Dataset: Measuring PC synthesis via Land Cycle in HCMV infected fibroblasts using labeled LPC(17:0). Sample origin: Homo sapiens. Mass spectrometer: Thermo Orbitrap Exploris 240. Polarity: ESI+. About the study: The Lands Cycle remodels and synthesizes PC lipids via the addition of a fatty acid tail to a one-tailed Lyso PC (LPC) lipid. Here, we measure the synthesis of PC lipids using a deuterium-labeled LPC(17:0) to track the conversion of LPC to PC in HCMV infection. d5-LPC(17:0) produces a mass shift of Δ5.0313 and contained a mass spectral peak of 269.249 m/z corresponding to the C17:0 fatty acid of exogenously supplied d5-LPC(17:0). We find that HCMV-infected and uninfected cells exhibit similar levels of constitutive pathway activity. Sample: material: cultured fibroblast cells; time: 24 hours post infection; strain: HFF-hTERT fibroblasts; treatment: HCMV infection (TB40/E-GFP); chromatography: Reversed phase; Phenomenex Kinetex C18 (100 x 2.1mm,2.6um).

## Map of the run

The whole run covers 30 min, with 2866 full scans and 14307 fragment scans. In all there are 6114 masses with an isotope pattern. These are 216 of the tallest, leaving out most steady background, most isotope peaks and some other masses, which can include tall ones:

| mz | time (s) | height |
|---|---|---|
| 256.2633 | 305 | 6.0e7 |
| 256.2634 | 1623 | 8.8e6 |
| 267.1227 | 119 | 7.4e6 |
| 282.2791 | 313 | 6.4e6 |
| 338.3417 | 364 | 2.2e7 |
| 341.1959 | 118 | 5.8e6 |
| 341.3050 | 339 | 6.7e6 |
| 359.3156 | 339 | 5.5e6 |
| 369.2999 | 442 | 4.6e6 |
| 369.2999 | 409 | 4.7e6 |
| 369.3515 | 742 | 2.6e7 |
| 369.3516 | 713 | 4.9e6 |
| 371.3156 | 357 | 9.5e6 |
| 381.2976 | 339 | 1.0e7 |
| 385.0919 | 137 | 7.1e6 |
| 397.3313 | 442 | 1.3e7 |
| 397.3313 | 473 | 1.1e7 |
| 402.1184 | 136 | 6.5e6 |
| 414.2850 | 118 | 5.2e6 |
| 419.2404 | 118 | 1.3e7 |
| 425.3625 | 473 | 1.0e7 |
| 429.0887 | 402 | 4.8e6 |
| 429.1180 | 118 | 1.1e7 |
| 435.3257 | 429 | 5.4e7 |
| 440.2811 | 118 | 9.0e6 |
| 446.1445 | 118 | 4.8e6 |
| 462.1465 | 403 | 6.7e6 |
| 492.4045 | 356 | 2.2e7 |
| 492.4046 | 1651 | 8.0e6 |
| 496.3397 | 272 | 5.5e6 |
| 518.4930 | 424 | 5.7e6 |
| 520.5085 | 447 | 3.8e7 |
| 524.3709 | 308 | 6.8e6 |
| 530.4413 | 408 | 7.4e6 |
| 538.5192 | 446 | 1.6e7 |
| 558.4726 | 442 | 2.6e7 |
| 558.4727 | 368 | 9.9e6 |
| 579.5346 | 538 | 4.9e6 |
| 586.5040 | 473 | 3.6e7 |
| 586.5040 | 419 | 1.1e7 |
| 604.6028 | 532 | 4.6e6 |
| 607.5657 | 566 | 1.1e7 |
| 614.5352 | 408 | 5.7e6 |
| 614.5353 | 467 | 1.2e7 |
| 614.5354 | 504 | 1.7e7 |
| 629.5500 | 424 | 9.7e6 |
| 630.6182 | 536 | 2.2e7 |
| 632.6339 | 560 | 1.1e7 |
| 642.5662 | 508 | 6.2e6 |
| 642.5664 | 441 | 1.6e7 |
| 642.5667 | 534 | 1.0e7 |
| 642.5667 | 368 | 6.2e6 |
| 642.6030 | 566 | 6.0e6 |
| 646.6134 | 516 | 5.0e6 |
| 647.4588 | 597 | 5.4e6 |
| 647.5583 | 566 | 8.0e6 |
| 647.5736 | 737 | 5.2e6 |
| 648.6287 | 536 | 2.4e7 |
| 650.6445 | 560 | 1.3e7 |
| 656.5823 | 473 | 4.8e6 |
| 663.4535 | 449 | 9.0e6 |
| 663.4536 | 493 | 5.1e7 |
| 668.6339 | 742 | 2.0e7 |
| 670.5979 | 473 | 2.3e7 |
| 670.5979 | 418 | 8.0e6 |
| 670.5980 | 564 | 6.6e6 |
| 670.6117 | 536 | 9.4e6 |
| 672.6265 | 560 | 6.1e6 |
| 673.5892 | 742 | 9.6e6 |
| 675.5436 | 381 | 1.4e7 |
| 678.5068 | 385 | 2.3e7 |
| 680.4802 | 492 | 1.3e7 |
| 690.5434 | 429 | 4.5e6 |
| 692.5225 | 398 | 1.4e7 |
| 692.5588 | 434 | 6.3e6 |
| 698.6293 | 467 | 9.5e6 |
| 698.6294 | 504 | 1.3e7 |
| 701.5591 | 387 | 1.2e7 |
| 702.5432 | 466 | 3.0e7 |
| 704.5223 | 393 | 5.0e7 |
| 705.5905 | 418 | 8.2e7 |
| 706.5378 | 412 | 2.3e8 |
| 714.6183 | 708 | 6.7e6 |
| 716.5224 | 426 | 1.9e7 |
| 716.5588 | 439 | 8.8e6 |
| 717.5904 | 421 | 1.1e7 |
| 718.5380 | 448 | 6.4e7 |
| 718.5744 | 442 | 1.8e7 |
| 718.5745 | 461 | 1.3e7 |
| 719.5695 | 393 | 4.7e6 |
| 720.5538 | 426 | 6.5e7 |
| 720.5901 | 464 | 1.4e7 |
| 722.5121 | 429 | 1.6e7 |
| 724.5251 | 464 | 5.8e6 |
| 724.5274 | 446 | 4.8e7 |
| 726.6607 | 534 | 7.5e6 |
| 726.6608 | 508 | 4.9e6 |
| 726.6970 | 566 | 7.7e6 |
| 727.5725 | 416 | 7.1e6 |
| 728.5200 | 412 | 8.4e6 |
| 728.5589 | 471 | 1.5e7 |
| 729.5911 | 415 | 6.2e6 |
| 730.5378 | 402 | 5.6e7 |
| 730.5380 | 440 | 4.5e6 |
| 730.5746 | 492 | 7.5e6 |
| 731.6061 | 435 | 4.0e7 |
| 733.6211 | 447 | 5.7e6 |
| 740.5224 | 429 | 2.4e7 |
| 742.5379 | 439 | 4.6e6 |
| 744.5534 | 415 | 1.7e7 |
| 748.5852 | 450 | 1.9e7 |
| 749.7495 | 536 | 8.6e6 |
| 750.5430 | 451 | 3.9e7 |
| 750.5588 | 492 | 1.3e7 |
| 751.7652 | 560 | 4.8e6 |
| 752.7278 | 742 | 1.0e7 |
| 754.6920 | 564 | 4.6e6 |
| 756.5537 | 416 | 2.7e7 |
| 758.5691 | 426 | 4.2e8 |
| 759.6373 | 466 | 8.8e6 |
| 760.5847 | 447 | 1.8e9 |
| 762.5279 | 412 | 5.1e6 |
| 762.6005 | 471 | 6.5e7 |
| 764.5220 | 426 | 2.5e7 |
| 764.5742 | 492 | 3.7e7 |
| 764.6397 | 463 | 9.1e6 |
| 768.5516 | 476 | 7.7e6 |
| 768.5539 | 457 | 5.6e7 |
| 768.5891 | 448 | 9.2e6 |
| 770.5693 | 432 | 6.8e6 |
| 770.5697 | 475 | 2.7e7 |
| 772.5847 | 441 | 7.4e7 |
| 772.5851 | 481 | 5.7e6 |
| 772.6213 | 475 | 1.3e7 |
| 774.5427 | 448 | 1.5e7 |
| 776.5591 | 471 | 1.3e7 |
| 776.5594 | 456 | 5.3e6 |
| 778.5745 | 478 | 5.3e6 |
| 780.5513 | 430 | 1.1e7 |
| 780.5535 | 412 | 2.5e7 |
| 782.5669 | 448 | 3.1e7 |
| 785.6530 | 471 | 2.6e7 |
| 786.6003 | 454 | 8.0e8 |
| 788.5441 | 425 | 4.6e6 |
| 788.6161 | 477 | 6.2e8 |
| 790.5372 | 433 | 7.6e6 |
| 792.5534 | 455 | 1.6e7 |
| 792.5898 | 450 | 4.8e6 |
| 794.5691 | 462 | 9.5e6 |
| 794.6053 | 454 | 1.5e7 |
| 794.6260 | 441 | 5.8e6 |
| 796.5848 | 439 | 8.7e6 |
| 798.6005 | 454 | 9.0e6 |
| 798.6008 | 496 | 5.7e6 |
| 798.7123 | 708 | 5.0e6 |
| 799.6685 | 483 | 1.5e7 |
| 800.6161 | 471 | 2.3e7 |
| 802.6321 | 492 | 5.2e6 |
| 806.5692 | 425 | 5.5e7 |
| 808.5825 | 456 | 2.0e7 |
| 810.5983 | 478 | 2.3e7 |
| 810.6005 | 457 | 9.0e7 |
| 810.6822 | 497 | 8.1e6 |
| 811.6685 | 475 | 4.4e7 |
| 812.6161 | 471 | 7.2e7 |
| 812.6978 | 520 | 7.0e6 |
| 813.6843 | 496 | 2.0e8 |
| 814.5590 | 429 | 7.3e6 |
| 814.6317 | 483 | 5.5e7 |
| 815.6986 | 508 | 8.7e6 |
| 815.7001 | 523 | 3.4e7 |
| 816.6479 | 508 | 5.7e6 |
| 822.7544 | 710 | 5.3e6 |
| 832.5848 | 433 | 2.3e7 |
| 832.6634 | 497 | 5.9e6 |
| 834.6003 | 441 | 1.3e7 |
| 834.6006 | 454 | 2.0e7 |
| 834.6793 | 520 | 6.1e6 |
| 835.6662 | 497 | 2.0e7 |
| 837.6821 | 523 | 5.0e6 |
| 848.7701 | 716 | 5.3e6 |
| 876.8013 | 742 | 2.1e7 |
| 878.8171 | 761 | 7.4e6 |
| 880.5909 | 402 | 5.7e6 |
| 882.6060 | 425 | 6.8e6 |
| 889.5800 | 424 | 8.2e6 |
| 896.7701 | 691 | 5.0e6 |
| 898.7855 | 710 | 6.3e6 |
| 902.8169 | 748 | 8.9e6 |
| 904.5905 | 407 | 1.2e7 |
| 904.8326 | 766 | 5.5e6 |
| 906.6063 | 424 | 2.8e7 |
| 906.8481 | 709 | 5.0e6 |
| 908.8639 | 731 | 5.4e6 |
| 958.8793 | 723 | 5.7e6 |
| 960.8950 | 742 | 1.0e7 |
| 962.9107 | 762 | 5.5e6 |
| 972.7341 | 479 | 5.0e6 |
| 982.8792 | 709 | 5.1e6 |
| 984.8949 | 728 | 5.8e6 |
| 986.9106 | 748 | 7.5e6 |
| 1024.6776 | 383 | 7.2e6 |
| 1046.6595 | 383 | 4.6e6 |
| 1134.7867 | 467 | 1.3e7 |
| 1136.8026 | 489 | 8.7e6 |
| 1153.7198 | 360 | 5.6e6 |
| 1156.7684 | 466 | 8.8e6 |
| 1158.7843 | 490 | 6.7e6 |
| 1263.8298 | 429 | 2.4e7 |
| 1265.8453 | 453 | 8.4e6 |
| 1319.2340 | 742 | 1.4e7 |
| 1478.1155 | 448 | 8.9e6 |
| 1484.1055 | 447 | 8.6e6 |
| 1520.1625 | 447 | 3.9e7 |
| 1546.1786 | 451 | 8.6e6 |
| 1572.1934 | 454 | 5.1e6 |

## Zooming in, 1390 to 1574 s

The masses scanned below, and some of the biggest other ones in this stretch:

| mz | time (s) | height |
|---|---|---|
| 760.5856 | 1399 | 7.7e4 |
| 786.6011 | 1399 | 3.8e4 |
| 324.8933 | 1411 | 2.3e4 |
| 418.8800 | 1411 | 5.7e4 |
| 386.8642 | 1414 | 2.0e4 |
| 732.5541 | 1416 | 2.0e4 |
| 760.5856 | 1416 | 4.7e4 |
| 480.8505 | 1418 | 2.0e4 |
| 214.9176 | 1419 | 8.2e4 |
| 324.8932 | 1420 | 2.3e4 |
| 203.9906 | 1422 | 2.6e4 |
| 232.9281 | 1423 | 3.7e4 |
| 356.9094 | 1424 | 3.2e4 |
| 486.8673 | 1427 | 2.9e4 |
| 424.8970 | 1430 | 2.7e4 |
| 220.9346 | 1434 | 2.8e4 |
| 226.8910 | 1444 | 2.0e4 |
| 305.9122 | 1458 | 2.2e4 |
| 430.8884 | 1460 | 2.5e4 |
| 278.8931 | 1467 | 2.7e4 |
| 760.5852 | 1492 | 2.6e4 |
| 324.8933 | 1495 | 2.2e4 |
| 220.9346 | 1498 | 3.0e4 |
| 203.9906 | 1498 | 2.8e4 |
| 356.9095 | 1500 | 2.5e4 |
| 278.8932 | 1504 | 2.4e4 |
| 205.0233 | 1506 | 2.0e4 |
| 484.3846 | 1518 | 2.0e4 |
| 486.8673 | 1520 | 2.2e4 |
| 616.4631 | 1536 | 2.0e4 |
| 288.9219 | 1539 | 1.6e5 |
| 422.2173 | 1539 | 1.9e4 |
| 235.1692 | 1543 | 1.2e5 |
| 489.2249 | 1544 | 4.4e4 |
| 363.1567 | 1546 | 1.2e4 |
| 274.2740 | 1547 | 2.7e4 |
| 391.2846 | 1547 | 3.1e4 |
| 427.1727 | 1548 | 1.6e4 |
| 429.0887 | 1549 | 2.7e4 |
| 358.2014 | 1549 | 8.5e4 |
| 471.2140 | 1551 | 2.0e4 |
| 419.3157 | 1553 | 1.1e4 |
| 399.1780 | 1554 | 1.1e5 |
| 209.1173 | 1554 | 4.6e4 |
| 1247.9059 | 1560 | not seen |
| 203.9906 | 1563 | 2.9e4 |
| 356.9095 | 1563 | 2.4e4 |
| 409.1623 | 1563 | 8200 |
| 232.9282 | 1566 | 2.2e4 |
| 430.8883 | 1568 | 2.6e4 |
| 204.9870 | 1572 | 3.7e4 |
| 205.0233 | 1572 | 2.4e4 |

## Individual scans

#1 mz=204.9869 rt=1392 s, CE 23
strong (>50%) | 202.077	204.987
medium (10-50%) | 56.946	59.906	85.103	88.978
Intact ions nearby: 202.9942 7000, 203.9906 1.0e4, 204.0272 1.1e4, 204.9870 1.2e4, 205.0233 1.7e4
Reads as inorganic or metal-containing ion. This scan alone may not settle the call. Confidence 0.78. The spectrum may be mixed.

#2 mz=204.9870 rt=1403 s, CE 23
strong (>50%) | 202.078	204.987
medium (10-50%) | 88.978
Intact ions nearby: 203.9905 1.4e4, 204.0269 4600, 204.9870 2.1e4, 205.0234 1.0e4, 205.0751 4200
Reads as inorganic or metal-containing ion. This scan alone may not settle the call. Confidence 0.78.

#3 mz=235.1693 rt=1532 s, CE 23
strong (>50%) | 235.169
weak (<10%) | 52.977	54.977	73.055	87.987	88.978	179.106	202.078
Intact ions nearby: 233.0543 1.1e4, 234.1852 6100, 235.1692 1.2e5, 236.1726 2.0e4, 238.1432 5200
Best ion formula, uncertain: C15H23O2+.

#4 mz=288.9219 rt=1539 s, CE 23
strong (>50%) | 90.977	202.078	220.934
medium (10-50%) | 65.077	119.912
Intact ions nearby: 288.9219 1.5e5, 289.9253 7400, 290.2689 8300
Reads as inorganic or metal-containing ion. Confidence 0.65.

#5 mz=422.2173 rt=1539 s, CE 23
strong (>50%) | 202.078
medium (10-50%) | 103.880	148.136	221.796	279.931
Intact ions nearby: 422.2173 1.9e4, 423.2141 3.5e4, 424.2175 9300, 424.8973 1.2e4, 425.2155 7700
Best ion formula, uncertain: C22H32NO7+. Confidence 0.65.

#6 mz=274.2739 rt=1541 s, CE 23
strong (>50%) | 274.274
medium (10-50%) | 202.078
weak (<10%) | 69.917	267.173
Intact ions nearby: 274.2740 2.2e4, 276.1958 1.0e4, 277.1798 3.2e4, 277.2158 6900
Best ion formula, uncertain: C16H36NO2+.

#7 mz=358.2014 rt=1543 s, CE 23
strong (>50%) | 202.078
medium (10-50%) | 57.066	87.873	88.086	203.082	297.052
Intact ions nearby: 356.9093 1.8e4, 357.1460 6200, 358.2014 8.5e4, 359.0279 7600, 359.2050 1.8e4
Best ion formula, uncertain: C21H28NO4+. This scan alone may not settle the call. Some main peaks are unassigned, so the spectrum may be mixed.

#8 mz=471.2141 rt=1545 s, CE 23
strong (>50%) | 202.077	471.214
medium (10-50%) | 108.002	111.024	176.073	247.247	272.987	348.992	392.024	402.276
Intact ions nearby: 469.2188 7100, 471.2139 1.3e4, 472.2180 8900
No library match. Ranked ion formulas (unconfirmed): C31H32FOS+, score 0.12.

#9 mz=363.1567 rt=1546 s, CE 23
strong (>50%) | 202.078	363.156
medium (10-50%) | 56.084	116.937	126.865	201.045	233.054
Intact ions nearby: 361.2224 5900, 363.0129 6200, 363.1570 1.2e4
Best ion formula, uncertain: C21H24NaO4+. This ion alone may not settle the call. Some main peaks are unassigned, so the spectrum may be mixed.

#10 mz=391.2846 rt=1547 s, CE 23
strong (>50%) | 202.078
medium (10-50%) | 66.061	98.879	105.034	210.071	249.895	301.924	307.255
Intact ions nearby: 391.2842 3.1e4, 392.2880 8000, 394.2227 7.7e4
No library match. Ranked ion formulas (unconfirmed): C24H39O4+, score 0.57.

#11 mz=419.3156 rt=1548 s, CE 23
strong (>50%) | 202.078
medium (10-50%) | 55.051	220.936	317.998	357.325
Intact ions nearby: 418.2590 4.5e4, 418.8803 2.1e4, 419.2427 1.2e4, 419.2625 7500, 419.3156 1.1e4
Best ion formula, uncertain: C26H43O4+. The spectrum may be mixed.

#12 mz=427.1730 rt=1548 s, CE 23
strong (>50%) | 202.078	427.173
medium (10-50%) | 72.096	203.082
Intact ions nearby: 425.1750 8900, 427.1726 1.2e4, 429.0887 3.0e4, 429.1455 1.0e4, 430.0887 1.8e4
Best ion formula, uncertain: C22H28NaO7+. Confidence 0.52.

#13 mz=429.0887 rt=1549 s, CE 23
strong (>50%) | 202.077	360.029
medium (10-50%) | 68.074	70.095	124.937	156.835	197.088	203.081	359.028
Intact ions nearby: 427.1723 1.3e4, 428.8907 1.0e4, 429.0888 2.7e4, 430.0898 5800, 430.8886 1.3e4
Reads as siloxane background ion. This scan alone may not settle the call. Confidence 0.93.

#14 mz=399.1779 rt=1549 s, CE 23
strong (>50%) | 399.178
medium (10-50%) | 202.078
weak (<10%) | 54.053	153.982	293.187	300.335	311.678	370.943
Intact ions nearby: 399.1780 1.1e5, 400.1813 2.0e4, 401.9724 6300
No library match. Ranked ion formulas (unconfirmed): C16H32O9P+, score 0.29.

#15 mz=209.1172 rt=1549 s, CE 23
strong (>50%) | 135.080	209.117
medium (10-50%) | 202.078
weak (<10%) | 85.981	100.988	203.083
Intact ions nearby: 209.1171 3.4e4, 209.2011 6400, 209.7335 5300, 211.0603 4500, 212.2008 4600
Ion C12H17O3+, likely [M+H]+ of C12H16O3; structure open. Confidence 0.74.
Assigned peaks: 209.117: C12H17O3+ precursor; 135.080: C9H11O+ (loss of C3H6O2)

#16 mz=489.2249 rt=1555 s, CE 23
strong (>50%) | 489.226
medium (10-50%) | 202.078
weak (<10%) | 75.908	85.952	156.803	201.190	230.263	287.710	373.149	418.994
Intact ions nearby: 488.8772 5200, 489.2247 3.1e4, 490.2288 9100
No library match. Ranked ion formulas (unconfirmed): C23H38O9P+, score 0.12.

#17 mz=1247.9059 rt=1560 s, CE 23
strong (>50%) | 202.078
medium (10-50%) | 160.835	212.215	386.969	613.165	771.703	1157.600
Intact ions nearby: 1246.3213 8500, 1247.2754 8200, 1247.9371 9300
Best ion formula, uncertain: C64H119N12O12+. Confidence 0.70.
Candidates for C64H115N11O12 [M+NH4]+, with the chance of each: CC=CCC(C)C(O)C1C(=O)NC(CC)C(=O)N(C)CC(=O)CN(C)C(CC(C)C)C(=O)NC(C(C)C)C(=O)N(C)C(CC(C)C)C(=O)NC(C)C(=O)N(C)C(C)C(=O)N(C)C(CC(C)C)C(=O)N(C)C(CC(C)C)C(=O)N(C)C(C(C)C)C(=O)N1C 20%; CC=CCC(C)C(O)C1C(=O)NC(CC)C(=O)N(C)CC(=O)CN(C)C(CC(C)C)C(=O)NC(C(C)C)C(=O)N(C)C(CC(C)C)C(=O)N(C)C(C)C(=O)NC(C)C(=O)N(C)C(CC(C)C)C(=O)N(C)C(CC(C)C)C(=O)N(C)C(C(C)C)C(=O)N1C 8%; CC=CCC(C)C(O)C1C(=O)NC(CC)C(=O)N(C)CC(=O)N(C)C(CC(C)C)C(=O)NC(C(C)C)C(=O)N(C)C(CC(C)C)C(=O)NC(C(C)C)C(=O)NC(C)C(=O)N(C)C(CC(C)C)C(=O)N(C)C(CC(C)C)C(=O)N(C)C(C(C)C)C(=O)N1C 6%; CC=CCC(C)C(O)C1C(=O)NC(C(C)C)C(=O)N(C)C(C)C(=O)N(C)C(CC(C)C)C(=O)NC(C(C)C)C(=O)N(C)C(CC(C)C)C(=O)NC(C)C(=O)NC(C)C(=O)N(C)C(CC(C)C)C(=O)N(C)C(CC(C)C)C(=O)N(C)C(C(C)C)C(=O)N1C 5%; CC=CCC(C)C(OCC)C1C(=O)NC(CC)C(=O)N(C)CC(=O)N(C)C(CC(C)C)C(=O)NC(C(C)C)C(=O)N(C)C(CC(C)C)C(=O)NC(C)C(=O)NC(C)C(=O)N(C)C(CC(C)C)C(=O)N(C)C(CC(C)C)C(=O)N(C)C(C(C)C)C(=O)N1C 5%; other 56%

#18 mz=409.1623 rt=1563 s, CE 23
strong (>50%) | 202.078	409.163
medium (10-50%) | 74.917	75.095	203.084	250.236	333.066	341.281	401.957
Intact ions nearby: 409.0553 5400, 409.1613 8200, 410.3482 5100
Best ion formula, uncertain: C22H26NaO6+.

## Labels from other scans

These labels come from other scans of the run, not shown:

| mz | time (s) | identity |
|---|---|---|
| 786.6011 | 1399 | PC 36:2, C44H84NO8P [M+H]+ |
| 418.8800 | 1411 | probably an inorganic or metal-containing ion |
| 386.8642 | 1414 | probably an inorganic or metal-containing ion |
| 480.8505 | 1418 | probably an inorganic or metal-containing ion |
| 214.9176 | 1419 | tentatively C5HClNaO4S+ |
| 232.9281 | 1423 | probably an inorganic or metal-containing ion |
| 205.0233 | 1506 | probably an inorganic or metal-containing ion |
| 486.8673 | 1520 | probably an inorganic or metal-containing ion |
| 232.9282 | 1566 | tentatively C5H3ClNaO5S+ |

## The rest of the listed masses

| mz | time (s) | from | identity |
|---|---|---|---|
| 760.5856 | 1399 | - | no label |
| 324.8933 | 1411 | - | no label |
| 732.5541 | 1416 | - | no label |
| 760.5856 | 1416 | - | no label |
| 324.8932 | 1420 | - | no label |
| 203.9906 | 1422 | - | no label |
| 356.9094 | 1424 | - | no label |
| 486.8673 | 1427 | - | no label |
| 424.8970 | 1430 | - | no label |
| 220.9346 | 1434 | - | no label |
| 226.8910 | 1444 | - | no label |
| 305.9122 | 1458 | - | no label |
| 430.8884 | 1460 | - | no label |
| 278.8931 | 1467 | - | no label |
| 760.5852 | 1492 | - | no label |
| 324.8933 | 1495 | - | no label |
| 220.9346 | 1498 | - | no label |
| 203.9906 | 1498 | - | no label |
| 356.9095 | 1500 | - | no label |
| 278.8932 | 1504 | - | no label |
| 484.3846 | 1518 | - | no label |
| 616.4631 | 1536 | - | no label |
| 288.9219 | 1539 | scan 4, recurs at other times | probably an inorganic or metal-containing ion (perhaps background, or a peak's tail) |
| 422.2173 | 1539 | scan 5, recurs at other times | tentatively C22H32NO7+ (perhaps background, or a peak's tail) |
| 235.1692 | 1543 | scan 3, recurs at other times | tentatively C15H23O2+ (perhaps background, or a peak's tail) |
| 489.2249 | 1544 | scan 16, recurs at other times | no label (perhaps background, or a peak's tail) |
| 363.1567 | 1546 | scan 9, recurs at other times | tentatively C21H24NaO4+ (the spectrum may be mixed) (perhaps background, or a peak's tail) |
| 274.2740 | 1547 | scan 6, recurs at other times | tentatively C16H36NO2+ (perhaps background, or a peak's tail) |
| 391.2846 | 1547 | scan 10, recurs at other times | no label (perhaps background, or a peak's tail) |
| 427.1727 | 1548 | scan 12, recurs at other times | tentatively C22H28NaO7+ (perhaps background, or a peak's tail) |
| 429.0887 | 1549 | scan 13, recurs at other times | probably a siloxane background ion (perhaps background, or a peak's tail) |
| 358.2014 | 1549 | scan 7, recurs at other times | tentatively C21H28NO4+ (the spectrum may be mixed) (perhaps background, or a peak's tail) |
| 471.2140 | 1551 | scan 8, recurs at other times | no label (perhaps background, or a peak's tail) |
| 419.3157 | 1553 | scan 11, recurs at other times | tentatively C26H43O4+ (the spectrum may be mixed) (perhaps background, or a peak's tail) |
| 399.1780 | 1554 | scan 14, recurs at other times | no label (perhaps background, or a peak's tail) |
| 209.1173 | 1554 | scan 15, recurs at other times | probably C12H16O3 [M+H]+ (perhaps background, or a peak's tail) |
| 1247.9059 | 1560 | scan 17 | tentatively C64H119N12O12+ (not in the survey scan, so doubtful) |
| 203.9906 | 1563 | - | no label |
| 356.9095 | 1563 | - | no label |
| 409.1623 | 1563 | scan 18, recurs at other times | tentatively C22H26NaO6+ (perhaps background, or a peak's tail) |
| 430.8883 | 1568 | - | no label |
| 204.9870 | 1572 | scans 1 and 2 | probably an inorganic or metal-containing ion |
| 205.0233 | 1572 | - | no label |